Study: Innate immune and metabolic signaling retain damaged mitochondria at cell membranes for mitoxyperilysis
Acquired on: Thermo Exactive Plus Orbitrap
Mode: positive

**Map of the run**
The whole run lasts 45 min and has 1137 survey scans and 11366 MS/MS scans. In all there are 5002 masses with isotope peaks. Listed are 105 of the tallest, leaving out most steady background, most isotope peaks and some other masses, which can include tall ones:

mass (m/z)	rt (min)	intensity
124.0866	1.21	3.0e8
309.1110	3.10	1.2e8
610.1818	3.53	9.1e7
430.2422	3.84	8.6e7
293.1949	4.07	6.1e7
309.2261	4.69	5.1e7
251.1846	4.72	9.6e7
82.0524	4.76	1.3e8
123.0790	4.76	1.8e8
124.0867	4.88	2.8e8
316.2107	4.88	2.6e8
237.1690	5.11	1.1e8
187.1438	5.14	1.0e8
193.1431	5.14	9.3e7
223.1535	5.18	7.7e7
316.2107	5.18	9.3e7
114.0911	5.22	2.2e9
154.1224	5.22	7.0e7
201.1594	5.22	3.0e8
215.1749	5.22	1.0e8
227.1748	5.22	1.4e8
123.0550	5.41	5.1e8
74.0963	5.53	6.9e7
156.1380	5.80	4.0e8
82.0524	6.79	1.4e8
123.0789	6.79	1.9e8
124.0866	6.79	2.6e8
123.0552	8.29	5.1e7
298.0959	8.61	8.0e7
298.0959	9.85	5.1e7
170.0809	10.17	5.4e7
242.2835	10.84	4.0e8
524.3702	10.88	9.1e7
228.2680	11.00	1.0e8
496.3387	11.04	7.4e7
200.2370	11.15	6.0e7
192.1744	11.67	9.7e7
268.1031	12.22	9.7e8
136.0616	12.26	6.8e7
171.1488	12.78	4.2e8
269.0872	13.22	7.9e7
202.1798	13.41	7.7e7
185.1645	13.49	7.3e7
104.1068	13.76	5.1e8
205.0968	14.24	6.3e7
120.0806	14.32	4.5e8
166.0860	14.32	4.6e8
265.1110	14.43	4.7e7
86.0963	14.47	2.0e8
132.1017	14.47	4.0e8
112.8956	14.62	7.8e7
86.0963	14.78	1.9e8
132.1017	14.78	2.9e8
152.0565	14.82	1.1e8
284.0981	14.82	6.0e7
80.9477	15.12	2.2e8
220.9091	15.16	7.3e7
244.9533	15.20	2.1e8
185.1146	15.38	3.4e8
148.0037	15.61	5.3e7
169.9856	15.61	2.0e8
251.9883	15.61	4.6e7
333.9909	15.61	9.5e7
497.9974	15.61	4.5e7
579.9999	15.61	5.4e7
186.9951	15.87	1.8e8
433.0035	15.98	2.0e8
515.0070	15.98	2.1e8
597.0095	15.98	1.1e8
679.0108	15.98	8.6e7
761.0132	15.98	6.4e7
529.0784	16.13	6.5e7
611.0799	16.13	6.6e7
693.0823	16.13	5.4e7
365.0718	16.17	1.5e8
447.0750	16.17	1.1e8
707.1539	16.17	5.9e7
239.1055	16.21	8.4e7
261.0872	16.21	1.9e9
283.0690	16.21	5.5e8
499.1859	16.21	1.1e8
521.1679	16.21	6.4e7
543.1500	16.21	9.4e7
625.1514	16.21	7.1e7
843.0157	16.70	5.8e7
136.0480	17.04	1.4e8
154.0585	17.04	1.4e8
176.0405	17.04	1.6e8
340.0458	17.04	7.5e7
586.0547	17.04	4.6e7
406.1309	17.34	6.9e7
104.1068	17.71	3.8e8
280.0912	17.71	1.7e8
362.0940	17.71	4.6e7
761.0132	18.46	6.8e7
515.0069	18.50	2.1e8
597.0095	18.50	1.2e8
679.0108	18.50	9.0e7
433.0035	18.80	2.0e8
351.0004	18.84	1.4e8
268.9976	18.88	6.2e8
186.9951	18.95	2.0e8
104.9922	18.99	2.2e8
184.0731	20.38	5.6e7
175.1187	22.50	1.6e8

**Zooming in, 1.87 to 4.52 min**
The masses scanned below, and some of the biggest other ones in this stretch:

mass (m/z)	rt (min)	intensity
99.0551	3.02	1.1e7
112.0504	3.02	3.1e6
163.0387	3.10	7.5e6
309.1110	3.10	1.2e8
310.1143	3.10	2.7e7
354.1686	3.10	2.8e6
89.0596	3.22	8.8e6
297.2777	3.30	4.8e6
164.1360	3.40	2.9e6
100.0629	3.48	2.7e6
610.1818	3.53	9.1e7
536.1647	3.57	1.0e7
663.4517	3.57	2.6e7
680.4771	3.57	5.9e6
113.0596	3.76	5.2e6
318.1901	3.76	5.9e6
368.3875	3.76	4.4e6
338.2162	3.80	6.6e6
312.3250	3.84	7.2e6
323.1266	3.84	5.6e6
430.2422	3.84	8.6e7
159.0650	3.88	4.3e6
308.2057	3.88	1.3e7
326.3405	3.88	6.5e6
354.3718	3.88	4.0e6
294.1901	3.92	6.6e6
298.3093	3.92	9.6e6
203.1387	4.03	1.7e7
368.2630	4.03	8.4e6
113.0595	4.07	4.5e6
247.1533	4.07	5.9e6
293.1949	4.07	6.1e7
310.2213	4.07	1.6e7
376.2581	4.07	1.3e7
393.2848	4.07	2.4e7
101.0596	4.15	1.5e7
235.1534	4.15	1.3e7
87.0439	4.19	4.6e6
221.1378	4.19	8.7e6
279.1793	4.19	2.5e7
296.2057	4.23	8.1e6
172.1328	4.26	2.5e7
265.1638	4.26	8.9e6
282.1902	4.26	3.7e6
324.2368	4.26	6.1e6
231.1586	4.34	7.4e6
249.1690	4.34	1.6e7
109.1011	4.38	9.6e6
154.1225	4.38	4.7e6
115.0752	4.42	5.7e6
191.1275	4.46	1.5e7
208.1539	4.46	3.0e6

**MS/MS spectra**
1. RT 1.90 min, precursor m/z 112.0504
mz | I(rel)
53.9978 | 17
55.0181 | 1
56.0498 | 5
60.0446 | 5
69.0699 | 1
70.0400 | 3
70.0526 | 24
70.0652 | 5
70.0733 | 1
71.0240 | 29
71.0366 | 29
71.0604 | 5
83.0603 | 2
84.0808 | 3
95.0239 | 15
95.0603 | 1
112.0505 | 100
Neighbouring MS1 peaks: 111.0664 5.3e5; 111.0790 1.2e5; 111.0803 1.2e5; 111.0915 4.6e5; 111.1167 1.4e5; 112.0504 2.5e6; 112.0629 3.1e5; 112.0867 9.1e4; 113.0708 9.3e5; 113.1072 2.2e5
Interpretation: Peaks explained: 95.0239 C4H3N2O+, 71.0240 C2H3N2O+, 53.9978 C2NO+. Best ion formula, uncertain: C4H6N3O+. (p = 0.62)

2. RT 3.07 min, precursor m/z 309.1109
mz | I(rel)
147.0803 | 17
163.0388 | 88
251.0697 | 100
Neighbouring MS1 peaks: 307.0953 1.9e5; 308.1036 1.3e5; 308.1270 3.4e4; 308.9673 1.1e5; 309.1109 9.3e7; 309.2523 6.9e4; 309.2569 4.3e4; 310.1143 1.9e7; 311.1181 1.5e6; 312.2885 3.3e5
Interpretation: Fragment formulas: 251.0697 C16H11O3+, 163.0388 C9H7O3+, 147.0803 C10H11O+. Likely formula C19H16O4 ([M+H]+, ion C19H17O4+). (p = 1.00) Likely class: Coumarins and derivatives.

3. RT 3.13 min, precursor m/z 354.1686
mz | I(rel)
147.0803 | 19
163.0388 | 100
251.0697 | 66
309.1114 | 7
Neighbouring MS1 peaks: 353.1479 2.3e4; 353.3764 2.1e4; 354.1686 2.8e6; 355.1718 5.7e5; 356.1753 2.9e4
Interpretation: Assigned ions: 251.0697 C16H11O3+, 163.0388 C9H7O3+. Best ion formula, uncertain: C21H24NO4+. (p = 0.74)

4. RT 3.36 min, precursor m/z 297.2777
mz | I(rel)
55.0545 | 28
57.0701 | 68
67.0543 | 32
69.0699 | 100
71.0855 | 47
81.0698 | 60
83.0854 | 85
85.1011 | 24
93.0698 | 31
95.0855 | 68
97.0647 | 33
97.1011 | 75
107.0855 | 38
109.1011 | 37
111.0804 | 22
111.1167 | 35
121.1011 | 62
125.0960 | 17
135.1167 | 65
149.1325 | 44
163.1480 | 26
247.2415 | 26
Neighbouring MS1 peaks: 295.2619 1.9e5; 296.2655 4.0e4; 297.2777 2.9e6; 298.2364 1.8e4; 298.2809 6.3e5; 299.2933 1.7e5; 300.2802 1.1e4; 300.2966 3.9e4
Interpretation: Fragment formulas: 97.1011 C7H13+, 95.0855 C7H11+, 83.0854 C6H11+, 69.0699 C5H9+. Tentatively the lipid FA 18:1 methyl ester (C19H36O2, [M+H]+). (p = 0.65)

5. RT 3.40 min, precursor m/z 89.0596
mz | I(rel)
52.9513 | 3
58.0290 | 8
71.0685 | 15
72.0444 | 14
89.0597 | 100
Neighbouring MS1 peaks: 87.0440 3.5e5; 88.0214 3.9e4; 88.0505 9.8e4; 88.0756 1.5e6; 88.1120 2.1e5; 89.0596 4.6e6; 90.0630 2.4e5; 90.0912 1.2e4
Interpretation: Ion formula C4H9O2+; adduct and structure open. Another ion of the same compound would help confirm this.

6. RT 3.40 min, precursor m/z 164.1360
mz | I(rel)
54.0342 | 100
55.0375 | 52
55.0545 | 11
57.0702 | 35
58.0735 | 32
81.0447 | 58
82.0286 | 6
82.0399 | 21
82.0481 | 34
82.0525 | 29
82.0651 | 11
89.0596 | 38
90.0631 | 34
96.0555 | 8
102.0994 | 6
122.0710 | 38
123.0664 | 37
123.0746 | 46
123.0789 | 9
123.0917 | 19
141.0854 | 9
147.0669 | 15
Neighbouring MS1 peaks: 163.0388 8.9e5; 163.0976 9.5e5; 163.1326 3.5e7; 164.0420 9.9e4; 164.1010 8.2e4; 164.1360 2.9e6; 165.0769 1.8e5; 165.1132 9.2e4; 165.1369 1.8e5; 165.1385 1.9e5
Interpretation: Formula: undetermined. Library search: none.

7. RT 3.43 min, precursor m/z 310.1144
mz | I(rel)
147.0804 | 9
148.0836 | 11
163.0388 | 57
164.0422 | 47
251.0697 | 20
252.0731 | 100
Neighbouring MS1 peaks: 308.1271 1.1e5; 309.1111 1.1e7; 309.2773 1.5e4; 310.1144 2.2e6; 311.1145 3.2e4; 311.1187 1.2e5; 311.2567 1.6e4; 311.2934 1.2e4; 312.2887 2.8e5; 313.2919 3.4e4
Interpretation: Ion formula C19H17O4+; adduct and structure open. The selected precursor is its M+1 isotope peak.

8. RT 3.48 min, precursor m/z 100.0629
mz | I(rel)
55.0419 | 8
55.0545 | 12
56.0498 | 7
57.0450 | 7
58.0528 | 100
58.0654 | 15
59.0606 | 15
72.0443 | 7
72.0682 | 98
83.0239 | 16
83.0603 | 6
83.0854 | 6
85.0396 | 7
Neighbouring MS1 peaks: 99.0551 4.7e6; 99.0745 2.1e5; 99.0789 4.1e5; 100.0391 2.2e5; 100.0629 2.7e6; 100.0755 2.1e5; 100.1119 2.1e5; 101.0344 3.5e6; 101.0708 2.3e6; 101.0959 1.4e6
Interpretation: Precursor loses CO to 72.0682, C2H2O to 58.0528. By mass alone: 85.0396 C3H5N2O+, 72.0443 C3H6NO+, 59.0606 C2H7N2+, 58.0654 C3H8N+, 55.0545 C4H7+. Formula: undetermined. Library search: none.

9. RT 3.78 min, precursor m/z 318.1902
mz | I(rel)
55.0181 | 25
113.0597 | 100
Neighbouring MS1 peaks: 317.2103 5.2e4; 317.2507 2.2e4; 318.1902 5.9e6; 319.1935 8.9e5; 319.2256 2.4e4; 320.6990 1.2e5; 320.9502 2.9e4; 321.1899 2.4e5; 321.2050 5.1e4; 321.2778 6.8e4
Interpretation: Assigned product ions: 113.0597 C6H9O2+, 55.0181 C3H3O+. Ion formula C15H28NO6+; adduct and structure open. (p = 0.98)

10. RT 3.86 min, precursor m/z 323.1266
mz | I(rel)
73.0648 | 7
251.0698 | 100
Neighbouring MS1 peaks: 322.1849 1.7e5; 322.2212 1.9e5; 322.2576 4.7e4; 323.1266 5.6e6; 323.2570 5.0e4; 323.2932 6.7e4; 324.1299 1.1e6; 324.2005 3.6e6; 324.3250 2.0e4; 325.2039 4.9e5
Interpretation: Fragment formulas: 251.0698 C16H11O3+, 73.0648 C4H9O+. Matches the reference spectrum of Pyranocoumarin. Formula C20H18O4, ion [M+H]+, structure COC1(C)CC(c2ccccc2)c2c(c3ccccc3oc2=O)O1. Class: Phenylpropanoids and polyketides / Coumarins and derivatives.

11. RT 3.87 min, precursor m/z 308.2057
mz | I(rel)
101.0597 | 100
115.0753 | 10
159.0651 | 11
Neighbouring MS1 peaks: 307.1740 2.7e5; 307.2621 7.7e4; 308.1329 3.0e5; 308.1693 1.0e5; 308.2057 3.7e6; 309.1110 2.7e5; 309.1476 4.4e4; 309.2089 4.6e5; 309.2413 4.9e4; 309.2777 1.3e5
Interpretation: Fragment formulas: 159.0651 C7H11O4+, 115.0753 C6H11O2+, 101.0597 C5H9O2+. Ion formula C14H30NO6+; adduct and structure open. (p = 0.97)

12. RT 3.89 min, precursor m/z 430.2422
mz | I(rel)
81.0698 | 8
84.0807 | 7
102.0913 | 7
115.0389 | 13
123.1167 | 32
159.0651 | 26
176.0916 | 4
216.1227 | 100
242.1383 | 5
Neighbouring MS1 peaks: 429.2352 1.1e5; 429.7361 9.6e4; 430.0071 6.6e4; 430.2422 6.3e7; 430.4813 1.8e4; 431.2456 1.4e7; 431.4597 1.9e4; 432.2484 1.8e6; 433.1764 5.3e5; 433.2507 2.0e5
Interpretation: Fragments: 216.1227 C10H18NO4+, 159.0651 C7H11O4+, 123.1167 C9H15+, 115.0389 C5H7O3+, 102.0913 C5H12NO+, 81.0698 C6H9+. Ion formula C21H36NO8+; adduct and structure open. (p = 0.99) Likely class: Carboxylic acids and derivatives.

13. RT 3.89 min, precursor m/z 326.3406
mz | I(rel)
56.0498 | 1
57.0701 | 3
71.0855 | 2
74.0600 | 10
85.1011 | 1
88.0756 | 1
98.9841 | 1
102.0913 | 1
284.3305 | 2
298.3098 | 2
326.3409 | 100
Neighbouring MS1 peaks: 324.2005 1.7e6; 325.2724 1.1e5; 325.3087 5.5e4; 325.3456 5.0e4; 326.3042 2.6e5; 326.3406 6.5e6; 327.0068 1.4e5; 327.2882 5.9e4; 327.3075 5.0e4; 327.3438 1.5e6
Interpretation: Peaks explained: 284.3305 C19H42N+, 74.0600 C3H8NO+, 71.0855 C5H11+, 57.0701 C4H9+. Ion formula C21H44NO+; adduct and structure open. (p = 1.00)

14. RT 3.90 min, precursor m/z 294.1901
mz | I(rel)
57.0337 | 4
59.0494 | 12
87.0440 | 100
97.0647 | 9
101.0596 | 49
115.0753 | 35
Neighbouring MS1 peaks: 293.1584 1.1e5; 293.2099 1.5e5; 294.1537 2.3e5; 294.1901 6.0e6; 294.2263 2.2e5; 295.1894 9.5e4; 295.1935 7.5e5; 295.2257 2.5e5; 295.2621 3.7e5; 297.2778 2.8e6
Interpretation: Fragment formulas: 115.0753 C6H11O2+, 101.0596 C5H9O2+, 97.0647 C6H9O+, 87.0440 C4H7O2+, 59.0494 C3H7O+, 57.0337 C3H5O+. Ion formula C13H28NO6+; adduct and structure open. (p = 0.98)

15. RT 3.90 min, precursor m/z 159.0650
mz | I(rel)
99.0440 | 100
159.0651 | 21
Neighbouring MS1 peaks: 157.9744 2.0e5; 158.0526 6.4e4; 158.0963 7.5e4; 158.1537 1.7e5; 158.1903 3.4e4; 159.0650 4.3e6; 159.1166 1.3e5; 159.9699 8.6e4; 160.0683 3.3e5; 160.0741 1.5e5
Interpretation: Elutes with scan 11, which has this ion among its fragments, so it may be a piece formed before the scan. From this scan alone: Ion formula C7H11O4+; adduct and structure open. (p = 0.92)

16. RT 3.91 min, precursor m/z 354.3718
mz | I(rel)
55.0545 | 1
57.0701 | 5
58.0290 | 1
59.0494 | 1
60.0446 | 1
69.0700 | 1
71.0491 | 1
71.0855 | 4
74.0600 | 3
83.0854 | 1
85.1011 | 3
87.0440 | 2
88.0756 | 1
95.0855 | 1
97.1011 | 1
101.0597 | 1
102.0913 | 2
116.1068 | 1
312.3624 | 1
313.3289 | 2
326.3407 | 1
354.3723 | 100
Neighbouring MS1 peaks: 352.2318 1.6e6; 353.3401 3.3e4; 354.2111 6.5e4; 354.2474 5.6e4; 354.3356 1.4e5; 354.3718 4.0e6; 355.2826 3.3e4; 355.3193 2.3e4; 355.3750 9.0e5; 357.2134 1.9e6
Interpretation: Likely formula C23H47NO ([M+H]+, ion C23H48NO+). (p = 0.97). Likely class: Fatty Acyls.
Candidates for C23H47NO [M+H]+, with the chance of each: tricosanamide, CCCCCCCCCCCCCCCCCCCCCCC(N)=O: 0.20 | none of these: 0.80

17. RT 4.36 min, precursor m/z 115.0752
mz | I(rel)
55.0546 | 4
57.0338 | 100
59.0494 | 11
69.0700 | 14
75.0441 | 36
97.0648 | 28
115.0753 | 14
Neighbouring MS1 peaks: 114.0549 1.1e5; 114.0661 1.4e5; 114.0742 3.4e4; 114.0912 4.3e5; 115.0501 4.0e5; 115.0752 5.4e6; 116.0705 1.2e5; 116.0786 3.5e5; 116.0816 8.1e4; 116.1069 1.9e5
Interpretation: Fragments: 75.0441 C3H7O2+, 57.0338 C3H5O+. Ion formula C6H11O2+; adduct and structure open. (p = 1.00)

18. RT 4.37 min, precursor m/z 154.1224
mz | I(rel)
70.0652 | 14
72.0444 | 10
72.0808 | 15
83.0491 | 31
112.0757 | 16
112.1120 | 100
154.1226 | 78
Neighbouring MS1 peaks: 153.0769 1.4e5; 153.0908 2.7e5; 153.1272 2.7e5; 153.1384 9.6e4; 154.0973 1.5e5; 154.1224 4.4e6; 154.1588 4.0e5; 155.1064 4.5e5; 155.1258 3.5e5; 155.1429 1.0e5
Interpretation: Best ion formula, uncertain: C9H16NO+. (p = 0.78)

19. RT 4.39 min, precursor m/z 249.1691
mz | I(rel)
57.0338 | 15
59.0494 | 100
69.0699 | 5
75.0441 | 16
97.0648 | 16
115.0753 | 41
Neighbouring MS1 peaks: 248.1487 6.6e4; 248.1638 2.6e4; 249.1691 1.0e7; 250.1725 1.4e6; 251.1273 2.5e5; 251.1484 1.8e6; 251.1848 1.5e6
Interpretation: Assigned ions: 115.0753 C6H11O2+, 97.0648 C6H9O+, 59.0494 C3H7O+. Likely formula C12H24O5 ([M+H]+, ion C12H25O5+). (p = 0.98) Likely class: Organooxygen compounds.

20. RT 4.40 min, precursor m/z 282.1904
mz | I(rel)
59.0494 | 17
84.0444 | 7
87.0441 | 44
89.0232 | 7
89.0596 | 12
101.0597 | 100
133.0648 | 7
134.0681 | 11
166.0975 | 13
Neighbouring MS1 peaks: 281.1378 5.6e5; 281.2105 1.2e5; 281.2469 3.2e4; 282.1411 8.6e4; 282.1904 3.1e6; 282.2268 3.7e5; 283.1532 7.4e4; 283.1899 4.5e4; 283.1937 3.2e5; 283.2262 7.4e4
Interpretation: Likely formula C12H24O6 ([M+NH4]+, ion C12H28NO6+). Another ion of the same compound would help confirm this. (p = 0.87)

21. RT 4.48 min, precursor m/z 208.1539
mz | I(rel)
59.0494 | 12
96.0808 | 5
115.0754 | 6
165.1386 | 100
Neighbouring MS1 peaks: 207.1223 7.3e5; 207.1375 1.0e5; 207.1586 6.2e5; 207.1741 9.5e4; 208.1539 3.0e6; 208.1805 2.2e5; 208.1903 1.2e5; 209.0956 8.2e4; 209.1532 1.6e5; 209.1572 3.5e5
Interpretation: Ion formula C9H22NO4+; adduct and structure open. Another ion of the same compound would help confirm this. Much of the strong signal is not assigned to this ion.

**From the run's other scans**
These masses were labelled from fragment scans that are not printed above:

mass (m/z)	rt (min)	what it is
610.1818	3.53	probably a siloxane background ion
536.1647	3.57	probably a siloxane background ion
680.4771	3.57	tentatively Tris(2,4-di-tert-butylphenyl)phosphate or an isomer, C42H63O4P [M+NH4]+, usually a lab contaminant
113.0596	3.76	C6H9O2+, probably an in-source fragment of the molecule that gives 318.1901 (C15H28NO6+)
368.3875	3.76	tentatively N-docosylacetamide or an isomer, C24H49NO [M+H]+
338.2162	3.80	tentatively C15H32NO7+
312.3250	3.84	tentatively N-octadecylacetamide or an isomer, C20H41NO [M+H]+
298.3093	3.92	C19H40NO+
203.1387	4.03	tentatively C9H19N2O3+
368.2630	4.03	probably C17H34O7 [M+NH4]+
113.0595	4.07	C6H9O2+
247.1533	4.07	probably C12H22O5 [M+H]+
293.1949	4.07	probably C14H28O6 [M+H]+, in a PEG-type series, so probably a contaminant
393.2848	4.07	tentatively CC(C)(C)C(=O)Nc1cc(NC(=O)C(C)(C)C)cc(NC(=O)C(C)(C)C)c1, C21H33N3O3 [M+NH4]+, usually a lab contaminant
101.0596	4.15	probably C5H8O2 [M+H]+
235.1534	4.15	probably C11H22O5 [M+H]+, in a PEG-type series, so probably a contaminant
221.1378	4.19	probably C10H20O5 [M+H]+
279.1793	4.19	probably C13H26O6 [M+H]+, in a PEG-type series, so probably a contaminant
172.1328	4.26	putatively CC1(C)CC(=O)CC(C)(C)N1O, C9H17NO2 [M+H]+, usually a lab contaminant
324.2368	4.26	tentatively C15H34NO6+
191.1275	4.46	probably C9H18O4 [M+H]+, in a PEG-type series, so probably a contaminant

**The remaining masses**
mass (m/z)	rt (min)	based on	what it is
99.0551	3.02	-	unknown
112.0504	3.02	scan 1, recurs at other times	tentatively C4H6N3O+ (perhaps background, or a peak's tail)
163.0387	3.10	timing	probably an in-source fragment of the molecule that gives 309.1110 (C19H16O4)
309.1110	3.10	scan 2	probably C19H16O4 [M+H]+
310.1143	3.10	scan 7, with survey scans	probably an isotope peak of 309.1110
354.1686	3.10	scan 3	tentatively C21H24NO4+
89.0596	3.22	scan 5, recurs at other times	probably C4H9O2+ (perhaps background, or a peak's tail)
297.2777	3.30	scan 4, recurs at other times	tentatively FA 18:1 methyl ester, C19H36O2 [M+H]+ (perhaps background, or a peak's tail)
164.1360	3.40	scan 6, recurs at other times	unknown (perhaps background, or a peak's tail)
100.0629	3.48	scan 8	unknown
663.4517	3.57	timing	probably [M+H]+ of the molecule that gives 680.4771 (tentatively Tris(2,4-di-tert-butylphenyl)phosphate or an isomer), usually a lab contaminant
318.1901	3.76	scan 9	C15H28NO6+
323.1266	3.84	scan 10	putatively Pyranocoumarin, C20H18O4 [M+H]+
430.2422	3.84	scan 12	C21H36NO8+
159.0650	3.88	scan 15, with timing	C7H11O4+, probably an in-source fragment of the molecule that gives 430.2422 (C21H36NO8+)
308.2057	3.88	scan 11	C14H30NO6+
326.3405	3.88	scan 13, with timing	C21H44NO+, probably an in-source fragment of the molecule that gives 354.3718 (C23H47NO)
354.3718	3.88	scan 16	probably C23H47NO [M+H]+
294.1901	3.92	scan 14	C13H28NO6+
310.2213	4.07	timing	probably [M+NH4]+ of the molecule that gives 293.1949 (C14H28O6), in a PEG-type series, so probably a contaminant
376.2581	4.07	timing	probably [M+H]+ of the molecule that gives 393.2848 (C21H33N3O3), usually a lab contaminant
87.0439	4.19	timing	probably an in-source fragment of the molecule that gives 282.1902 (C12H24O6)
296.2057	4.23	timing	probably [M+NH4]+ of the molecule that gives 279.1793 (C13H26O6), in a PEG-type series, so probably a contaminant
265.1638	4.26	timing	probably [M+H]+ of the molecule that gives 282.1902 (C12H24O6)
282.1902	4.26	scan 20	probably C12H24O6 [M+NH4]+
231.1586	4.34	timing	probably [M+H-H2O]+ of the molecule that gives 249.1690 (C12H24O5), in a PEG-type series, so probably a contaminant
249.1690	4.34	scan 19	probably C12H24O5 [M+H]+, in a PEG-type series, so probably a contaminant
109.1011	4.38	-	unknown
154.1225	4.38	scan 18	tentatively C9H16NO+
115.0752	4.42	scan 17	C6H11O2+
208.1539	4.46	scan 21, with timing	probably [M+NH4]+ of the molecule that gives 191.1275 (C9H18O4), in a PEG-type series, so probably a contaminant

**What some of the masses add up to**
- At 3.10 min, 2 masses probably come from one molecule, C19H16O4: 309.1110 [M+H]+ and 163.0387 fragment.
- At 3.57 min, 2 masses probably come from one molecule, tentatively Tris(2,4-di-tert-butylphenyl)phosphate or an isomer (C42H63O4P), usually a lab contaminant: 680.4771 [M+NH4]+ and 663.4517 [M+H]+.
- At 3.88 min, 2 masses probably come from one molecule, C23H47NO: 354.3718 [M+H]+ and 326.3405 fragment.
- At 4.07 min, 2 masses probably come from one molecule, tentatively CC(C)(C)C(=O)Nc1cc(NC(=O)C(C)(C)C)cc(NC(=O)C(C)(C)C)c1 (C21H33N3O3), usually a lab contaminant: 393.2848 [M+NH4]+ and 376.2581 [M+H]+.
- At 4.07 min, 2 masses probably come from one molecule, C14H28O6, in a PEG-type series, so probably a contaminant: 293.1949 [M+H]+ and 310.2213 [M+NH4]+.
- At 4.19 min, 2 masses probably come from one molecule, C13H26O6, in a PEG-type series, so probably a contaminant: 279.1793 [M+H]+ and 296.2057 [M+NH4]+.
- At 4.26 min, 3 masses probably come from one molecule, C12H24O6: 282.1902 [M+NH4]+, 265.1638 [M+H]+ and 87.0439 fragment.
- At 4.34 min, 2 masses probably come from one molecule, C12H24O5, in a PEG-type series, so probably a contaminant: 249.1690 [M+H]+ and 231.1586 [M+H-H2O]+.
- At 4.46 min, 2 masses probably come from one molecule, C9H18O4, in a PEG-type series, so probably a contaminant: 191.1275 [M+H]+ and 208.1539 [M+NH4]+.